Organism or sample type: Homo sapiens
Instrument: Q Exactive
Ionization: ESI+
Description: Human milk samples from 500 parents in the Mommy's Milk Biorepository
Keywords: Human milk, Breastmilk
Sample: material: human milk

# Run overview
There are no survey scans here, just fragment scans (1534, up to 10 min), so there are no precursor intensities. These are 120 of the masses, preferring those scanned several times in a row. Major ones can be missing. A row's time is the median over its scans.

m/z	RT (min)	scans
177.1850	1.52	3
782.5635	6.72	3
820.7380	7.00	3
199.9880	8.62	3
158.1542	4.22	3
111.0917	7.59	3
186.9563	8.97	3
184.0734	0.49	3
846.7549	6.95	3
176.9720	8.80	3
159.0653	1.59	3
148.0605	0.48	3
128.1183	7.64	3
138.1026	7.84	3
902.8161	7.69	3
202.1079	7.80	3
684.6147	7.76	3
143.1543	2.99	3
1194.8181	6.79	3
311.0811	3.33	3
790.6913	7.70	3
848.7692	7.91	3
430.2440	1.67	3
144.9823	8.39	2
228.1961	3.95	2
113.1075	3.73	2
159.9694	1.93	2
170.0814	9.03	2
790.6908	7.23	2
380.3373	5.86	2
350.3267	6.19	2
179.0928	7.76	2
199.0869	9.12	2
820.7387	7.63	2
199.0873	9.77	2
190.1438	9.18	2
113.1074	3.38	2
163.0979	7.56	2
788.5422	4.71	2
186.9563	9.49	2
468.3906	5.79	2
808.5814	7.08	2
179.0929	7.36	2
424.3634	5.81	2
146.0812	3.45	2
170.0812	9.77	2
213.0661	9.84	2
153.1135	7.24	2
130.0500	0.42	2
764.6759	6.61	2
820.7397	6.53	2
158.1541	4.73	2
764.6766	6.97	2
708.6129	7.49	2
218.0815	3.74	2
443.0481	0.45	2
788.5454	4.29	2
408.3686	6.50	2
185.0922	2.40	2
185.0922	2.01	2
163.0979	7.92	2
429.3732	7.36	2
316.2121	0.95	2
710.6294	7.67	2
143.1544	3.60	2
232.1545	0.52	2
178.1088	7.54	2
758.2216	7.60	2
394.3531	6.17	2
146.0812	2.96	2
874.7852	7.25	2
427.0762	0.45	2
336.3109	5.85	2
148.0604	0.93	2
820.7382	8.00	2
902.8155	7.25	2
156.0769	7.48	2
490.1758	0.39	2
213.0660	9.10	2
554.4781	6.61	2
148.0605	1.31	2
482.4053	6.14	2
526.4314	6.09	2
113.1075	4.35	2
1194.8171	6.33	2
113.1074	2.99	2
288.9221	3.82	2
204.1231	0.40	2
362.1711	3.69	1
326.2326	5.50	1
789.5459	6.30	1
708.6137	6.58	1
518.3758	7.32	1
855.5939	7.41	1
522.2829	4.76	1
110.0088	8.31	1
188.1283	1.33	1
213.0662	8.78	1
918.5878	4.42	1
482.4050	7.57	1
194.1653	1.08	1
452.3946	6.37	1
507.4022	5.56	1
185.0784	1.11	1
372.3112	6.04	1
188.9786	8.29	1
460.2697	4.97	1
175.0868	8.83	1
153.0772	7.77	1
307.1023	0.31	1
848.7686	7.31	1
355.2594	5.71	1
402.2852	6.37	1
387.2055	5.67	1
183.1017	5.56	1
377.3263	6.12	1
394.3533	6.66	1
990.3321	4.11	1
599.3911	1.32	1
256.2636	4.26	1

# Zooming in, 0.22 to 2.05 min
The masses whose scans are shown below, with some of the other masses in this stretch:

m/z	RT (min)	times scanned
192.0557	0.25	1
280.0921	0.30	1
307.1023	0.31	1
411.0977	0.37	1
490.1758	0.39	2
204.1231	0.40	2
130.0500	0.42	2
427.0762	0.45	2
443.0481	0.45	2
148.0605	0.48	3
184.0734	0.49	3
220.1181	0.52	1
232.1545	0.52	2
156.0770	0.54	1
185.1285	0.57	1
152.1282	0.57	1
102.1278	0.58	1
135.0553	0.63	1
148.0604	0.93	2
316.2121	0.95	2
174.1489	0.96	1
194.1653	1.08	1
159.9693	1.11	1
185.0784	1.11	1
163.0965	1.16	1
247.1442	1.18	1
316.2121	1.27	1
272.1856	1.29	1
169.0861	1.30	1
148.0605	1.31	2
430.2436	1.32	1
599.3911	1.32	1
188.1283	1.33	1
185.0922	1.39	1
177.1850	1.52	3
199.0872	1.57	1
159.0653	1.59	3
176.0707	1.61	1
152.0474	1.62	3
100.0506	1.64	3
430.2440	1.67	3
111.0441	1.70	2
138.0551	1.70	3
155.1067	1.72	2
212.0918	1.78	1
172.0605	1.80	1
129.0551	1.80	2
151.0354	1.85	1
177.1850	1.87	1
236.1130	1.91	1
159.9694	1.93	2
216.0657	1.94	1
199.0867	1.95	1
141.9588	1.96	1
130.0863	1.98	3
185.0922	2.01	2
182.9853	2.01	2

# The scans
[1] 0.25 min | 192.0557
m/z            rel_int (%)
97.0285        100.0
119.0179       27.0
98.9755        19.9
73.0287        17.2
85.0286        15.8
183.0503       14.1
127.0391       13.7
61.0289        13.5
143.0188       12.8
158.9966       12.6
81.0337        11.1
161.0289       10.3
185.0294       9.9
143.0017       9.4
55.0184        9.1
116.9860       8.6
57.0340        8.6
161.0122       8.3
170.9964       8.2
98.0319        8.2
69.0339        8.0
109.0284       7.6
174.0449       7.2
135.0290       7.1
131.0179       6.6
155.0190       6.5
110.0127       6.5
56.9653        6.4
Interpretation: Small ions: 73.0287 C3H5O2+, 69.0339 C4H5O+, 61.0289 C2H5O2+.

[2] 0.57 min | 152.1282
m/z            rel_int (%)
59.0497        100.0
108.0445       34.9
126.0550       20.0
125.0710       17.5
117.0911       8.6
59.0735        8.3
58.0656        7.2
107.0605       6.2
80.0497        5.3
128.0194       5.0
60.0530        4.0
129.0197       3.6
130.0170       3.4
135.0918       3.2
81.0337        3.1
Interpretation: Likely formula C6H14O3 ([M+NH4]+, ion C6H18NO3+). (p = 0.89).
Fragment ions: 117.0911: C6H13O2+ (H2O + NH3 lost) | 59.0497: C3H7O+
Possible structures for C6H14O3 [M+NH4]+ (probability): poly(propylene glycol) macromolecule, CC(O)COC(C)CO (0.12) | 1,1'-oxydi-2-propanol, CC(O)COCC(C)O (0.07) | something else (0.81)

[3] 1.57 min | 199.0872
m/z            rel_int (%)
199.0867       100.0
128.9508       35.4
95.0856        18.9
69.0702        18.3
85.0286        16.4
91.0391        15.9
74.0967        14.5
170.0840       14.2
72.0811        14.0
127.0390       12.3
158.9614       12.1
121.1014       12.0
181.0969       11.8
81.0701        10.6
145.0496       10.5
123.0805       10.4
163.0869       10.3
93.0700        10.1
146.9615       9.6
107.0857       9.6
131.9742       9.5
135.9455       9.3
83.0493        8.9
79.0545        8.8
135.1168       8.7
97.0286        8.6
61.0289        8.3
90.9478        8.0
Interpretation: Small ions: 135.1168 C10H15+, 123.0805 C8H11O+, 121.1014 C9H13+, 107.0857 C8H11+, 95.0856 C7H11+, 93.0700 C7H9+, 83.0493 C5H7O+, 81.0701 C6H9+, 79.0545 C6H7+, 69.0702 C5H9+.

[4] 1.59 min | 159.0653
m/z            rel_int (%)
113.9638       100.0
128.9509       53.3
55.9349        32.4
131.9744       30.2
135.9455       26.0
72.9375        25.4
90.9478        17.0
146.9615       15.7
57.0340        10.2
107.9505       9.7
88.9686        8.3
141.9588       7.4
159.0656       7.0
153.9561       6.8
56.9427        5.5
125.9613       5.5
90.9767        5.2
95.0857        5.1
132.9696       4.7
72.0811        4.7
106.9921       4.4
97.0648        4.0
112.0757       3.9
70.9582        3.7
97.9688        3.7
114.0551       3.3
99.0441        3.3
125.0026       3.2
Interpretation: The ion is C7H11O4+. Possibly formed in the source. Much of the strong signal is not assigned to this ion.

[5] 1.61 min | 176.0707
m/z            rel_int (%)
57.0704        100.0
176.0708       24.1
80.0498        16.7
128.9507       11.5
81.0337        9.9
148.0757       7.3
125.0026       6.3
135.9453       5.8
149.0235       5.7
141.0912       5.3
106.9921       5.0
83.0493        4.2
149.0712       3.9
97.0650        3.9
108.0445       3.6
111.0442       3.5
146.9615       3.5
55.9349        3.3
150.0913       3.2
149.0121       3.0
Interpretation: The ion is C10H10NO2+. A better scan would help confirm this.

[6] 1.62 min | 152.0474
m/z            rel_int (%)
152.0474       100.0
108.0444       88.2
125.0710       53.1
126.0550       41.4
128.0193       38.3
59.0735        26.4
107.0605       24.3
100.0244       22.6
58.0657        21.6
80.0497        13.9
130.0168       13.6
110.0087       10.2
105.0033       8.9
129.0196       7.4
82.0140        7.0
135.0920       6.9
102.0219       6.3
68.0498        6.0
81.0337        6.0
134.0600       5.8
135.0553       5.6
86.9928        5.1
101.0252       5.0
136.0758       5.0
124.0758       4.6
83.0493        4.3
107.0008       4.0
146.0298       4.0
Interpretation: Small ions: 108.0444 C6H6NO+, 81.0337 C5H5O+, 80.0497 C5H6N+, 68.0498 C4H6N+.

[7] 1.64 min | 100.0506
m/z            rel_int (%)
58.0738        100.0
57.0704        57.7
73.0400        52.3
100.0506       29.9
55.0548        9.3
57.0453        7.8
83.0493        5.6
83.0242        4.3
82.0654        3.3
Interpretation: Likely formula C3H5N3O ([M+H]+, ion C3H6N3O+). Much of the strong signal is not assigned to this ion.

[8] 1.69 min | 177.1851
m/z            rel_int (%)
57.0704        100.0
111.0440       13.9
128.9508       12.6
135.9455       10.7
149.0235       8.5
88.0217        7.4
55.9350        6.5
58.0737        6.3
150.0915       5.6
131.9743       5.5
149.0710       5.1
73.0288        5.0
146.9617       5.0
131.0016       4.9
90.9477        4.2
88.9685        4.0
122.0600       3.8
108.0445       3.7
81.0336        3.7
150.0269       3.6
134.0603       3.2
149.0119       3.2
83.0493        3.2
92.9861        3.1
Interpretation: Tentative composition C10H25O2+. (p = 0.71).
Fragment ions: 57.0704: C4H9+

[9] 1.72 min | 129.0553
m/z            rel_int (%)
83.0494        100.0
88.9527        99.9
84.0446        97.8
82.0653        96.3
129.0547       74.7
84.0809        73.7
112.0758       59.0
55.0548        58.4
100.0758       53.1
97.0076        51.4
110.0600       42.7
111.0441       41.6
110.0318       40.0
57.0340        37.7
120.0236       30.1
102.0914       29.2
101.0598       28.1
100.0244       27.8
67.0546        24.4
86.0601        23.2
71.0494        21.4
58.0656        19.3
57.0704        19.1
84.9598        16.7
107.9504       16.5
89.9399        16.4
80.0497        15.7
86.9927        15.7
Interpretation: Mass differences fit H2O to 111.0441, CO to 101.0598, CH2O2 to 83.0494, C2H2O3 to 55.0548. Small ions: 111.0441 C6H7O2+, 101.0598 C5H9O2+, 84.0446 C4H6NO+, 83.0494 C5H7O+, 80.0497 C5H6N+, 71.0494 C4H7O+, 67.0546 C5H7+, 57.0704 C4H9+, 57.0340 C3H5O+.

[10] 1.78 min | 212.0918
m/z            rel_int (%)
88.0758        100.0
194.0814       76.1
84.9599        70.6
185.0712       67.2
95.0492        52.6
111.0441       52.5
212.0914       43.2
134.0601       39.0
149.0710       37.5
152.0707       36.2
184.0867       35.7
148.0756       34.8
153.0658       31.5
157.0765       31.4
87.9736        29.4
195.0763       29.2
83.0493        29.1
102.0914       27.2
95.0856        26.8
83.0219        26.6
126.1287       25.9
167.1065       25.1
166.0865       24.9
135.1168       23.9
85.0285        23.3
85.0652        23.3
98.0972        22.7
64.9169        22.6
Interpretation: Mass differences fit H2O to 194.0814, C2H4O2 to 152.0707, CH2O2 + H2O to 148.0756, C5H7NO3 to 83.0493. Small ions: 166.0865 C9H12NO2+, 157.0765 C10H9N2+, 153.0658 C7H9N2O2+, 152.0707 C8H10NO2+, 111.0441 C6H7O2+, 102.0914 C5H12NO+, 95.0856 C7H11+, 95.0492 C6H7O+, 88.0758 C4H10NO+, 85.0652 C5H9O+, 85.0285 C4H5O2+, 83.0493 C5H7O+.

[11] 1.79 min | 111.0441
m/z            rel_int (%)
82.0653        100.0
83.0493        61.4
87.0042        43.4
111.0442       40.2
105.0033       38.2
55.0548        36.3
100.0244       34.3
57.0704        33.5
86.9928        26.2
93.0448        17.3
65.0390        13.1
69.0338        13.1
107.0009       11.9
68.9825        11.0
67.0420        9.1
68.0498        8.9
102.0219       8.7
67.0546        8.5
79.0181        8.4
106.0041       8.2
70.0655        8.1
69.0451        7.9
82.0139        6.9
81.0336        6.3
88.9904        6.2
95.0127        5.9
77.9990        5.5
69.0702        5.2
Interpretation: Likely formula C6H6O2 ([M+H]+, ion C6H7O2+).

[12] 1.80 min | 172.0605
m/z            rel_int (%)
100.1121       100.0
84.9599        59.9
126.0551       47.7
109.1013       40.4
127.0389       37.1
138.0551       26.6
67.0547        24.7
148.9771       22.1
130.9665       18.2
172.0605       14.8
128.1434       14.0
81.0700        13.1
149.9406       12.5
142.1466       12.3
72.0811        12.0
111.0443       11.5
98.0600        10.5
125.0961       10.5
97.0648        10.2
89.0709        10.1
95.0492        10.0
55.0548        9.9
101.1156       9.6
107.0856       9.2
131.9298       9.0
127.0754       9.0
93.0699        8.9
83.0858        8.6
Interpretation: The ion is C7H10NO4+. A better scan would help confirm this. Much of the strong signal is not assigned to this ion.

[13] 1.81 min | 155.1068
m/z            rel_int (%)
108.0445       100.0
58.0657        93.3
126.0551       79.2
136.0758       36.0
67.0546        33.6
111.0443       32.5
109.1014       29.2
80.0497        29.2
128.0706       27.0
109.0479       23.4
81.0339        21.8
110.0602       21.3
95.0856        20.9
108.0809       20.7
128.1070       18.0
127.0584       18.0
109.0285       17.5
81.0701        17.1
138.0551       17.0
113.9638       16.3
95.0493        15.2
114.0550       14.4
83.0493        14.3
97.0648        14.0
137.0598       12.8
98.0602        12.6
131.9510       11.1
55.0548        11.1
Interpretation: Likely formula C9H14O2 ([M+H]+, ion C9H15O2+). Much of the strong signal is not assigned to this ion.

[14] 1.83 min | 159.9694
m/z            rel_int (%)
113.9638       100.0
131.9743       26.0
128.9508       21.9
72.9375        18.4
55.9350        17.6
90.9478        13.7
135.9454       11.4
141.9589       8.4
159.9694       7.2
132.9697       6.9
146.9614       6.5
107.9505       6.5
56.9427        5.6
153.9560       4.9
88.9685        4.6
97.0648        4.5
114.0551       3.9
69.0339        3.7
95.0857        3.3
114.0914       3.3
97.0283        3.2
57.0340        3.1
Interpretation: Reads as inorganic or metal-containing ion. (p = 0.80)

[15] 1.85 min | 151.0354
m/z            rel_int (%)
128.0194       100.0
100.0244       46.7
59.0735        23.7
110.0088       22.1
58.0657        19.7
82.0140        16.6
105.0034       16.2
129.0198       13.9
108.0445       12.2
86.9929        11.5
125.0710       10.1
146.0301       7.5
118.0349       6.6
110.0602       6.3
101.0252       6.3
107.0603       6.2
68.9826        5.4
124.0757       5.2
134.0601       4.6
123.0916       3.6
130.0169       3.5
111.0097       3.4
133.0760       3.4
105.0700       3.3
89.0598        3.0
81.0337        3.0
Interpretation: Reads as magnesium adduct ion (MgC5H7N2O2+). (p = 0.79)

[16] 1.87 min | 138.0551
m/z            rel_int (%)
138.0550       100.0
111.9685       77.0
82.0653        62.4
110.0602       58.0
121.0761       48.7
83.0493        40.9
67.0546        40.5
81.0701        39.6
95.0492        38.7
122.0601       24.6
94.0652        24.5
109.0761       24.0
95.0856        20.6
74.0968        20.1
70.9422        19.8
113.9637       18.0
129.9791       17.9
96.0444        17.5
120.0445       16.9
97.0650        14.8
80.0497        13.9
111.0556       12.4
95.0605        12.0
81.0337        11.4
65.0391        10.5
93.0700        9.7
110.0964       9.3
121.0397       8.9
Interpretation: The ion is C7H8NO2+.

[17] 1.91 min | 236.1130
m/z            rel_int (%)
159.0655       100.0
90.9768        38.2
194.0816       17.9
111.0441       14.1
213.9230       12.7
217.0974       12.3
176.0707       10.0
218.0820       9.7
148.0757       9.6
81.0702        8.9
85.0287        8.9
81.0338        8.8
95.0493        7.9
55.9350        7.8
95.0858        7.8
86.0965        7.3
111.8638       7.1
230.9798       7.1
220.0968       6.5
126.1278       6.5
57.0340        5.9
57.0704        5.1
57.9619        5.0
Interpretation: [M+NH4]+ of C9H14O6, probably triacetin, CC(=O)OCC(COC(C)=O)OC(C)=O. (p = 0.83).
Fragment ions: 159.0655: C7H11O4+ (C2H7NO2 lost) | 111.0441: C6H7O2+ | 95.0858: C7H11+ (C2H7NO6 lost) | 95.0493: C6H7O+ | 85.0287: C4H5O2+ (C5H13NO4 lost) | 81.0702: C6H9+ (C3H9NO6 lost) | 81.0338: C5H5O+ | 57.0704: C4H9+ (C5H9NO6 lost) | 57.0340: C3H5O+ (C6H13NO5 lost)
Possible structures for C9H14O6 [M+NH4]+ (probability): triacetin, CC(=O)OCC(COC(C)=O)OC(C)=O (0.83) | something else (0.17)

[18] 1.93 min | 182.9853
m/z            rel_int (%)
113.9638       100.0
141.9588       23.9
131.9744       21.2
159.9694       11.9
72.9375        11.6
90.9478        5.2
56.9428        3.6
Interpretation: Reads as inorganic or metal-containing ion. (p = 0.80)

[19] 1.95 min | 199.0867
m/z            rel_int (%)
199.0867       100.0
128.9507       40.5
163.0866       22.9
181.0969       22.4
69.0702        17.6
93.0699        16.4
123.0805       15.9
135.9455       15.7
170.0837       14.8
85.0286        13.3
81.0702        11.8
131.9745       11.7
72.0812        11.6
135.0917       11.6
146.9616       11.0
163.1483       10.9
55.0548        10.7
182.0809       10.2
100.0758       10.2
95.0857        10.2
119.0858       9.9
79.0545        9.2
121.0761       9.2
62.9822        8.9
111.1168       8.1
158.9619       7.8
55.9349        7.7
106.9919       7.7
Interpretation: Tentative composition C12H11N2O+. A better scan would help confirm this.

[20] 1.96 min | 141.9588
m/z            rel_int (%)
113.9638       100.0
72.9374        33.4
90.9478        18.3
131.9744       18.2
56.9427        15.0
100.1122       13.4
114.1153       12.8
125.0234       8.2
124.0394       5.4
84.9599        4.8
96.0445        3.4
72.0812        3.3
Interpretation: Reads as inorganic or metal-containing ion. (p = 0.80)

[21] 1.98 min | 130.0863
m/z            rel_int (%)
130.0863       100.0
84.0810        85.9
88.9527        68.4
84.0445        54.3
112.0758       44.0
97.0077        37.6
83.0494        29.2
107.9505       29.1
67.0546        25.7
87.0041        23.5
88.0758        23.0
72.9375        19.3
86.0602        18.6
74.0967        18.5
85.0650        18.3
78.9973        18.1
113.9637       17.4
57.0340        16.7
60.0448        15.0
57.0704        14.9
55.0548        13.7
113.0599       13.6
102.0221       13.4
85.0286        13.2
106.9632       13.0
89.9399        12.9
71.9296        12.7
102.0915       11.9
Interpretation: Likely formula C6H11NO2 ([M+H]+, ion C6H12NO2+). (p = 0.83).
Fragment ions: 130.0863: precursor | 113.0599: C6H9O2+ (NH3 lost) | 112.0758: C6H10NO+ (H2O lost) | 102.0915: C5H12NO+ (CO lost) | 88.0758: C4H10NO+ (C2H2O lost) | 86.0602: C4H8NO+ (C2H4O lost) | 85.0650: C5H9O+ (CH3NO lost) | 85.0286: C4H5O2+ (C2H7N lost) | 84.0810: C5H10N+ (CH2O2 lost) | 84.0445: C4H6NO+ (C2H6O lost) | 83.0494: C5H7O+ (CH5NO lost) | 74.0967: C4H12N+ (C2O2 lost) | 67.0546: C5H7+ (CH5NO2 lost) | 60.0448: C2H6NO+ (C4H6O lost) | 57.0704: C4H9+ (C2H3NO2 lost) | 57.0340: C3H5O+ (C3H7NO lost) | 55.0548: C4H7+ (C2H5NO2 lost)

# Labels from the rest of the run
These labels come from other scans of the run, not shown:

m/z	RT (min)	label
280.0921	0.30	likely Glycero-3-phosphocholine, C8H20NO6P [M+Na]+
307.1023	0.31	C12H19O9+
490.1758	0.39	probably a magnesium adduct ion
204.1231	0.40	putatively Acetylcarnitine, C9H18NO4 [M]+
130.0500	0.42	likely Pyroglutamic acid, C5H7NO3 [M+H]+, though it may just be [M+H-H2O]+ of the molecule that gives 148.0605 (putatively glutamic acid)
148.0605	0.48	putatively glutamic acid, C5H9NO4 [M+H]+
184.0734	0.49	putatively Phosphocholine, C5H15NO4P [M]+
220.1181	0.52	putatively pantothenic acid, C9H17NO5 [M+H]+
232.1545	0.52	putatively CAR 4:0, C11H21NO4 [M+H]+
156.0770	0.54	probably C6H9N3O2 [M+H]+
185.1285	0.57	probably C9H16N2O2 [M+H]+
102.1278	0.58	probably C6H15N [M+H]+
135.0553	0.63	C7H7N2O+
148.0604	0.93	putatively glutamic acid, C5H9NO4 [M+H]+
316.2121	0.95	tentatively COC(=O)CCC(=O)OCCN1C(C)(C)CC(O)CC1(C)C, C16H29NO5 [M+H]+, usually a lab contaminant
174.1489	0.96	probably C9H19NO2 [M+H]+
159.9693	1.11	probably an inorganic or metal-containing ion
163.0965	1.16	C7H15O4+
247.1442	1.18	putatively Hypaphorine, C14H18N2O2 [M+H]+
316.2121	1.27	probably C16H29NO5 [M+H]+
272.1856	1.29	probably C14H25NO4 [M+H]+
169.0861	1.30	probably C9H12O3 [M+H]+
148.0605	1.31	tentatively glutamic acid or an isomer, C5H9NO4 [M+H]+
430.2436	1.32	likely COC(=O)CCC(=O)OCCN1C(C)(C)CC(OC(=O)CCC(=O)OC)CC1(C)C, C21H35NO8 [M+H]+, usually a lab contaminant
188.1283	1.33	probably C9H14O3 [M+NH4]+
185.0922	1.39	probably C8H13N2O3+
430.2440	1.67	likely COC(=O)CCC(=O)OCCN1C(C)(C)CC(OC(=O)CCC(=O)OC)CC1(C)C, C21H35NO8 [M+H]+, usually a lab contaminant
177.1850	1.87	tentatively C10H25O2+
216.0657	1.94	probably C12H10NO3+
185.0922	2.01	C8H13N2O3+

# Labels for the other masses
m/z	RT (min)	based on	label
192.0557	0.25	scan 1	unknown
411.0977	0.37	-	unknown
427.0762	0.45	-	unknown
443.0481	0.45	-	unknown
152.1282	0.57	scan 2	probably C6H14O3 [M+NH4]+
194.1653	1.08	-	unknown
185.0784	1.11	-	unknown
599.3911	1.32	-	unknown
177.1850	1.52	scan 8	tentatively C10H25O2+
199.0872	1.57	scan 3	unknown
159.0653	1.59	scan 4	probably C7H11O4+ (the spectrum may be mixed)
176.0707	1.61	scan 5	probably C10H10NO2+
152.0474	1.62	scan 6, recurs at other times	unknown (perhaps background, or a peak's tail)
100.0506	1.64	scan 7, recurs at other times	probably C3H5N3O [M+H]+ (the spectrum may be mixed) (perhaps background, or a peak's tail)
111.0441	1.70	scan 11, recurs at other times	probably C6H6O2 [M+H]+ (perhaps background, or a peak's tail)
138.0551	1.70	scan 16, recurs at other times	probably C7H8NO2+ (perhaps background, or a peak's tail)
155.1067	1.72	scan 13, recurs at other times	probably C9H14O2 [M+H]+ (the spectrum may be mixed) (perhaps background, or a peak's tail)
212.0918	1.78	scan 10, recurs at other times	unknown (perhaps background, or a peak's tail)
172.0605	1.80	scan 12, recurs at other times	probably C7H10NO4+ (the spectrum may be mixed) (perhaps background, or a peak's tail)
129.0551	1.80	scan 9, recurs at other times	unknown (perhaps background, or a peak's tail)
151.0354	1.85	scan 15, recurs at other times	probably a magnesium adduct ion (perhaps background, or a peak's tail)
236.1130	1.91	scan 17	likely triacetin, C9H14O6 [M+NH4]+
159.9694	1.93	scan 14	probably an inorganic or metal-containing ion
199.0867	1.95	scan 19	tentatively C12H11N2O+
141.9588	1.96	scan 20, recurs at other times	probably an inorganic or metal-containing ion (perhaps background, or a peak's tail)
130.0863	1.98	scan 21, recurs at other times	probably C6H11NO2 [M+H]+ (perhaps background, or a peak's tail)
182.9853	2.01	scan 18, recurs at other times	probably an inorganic or metal-containing ion (perhaps background, or a peak's tail)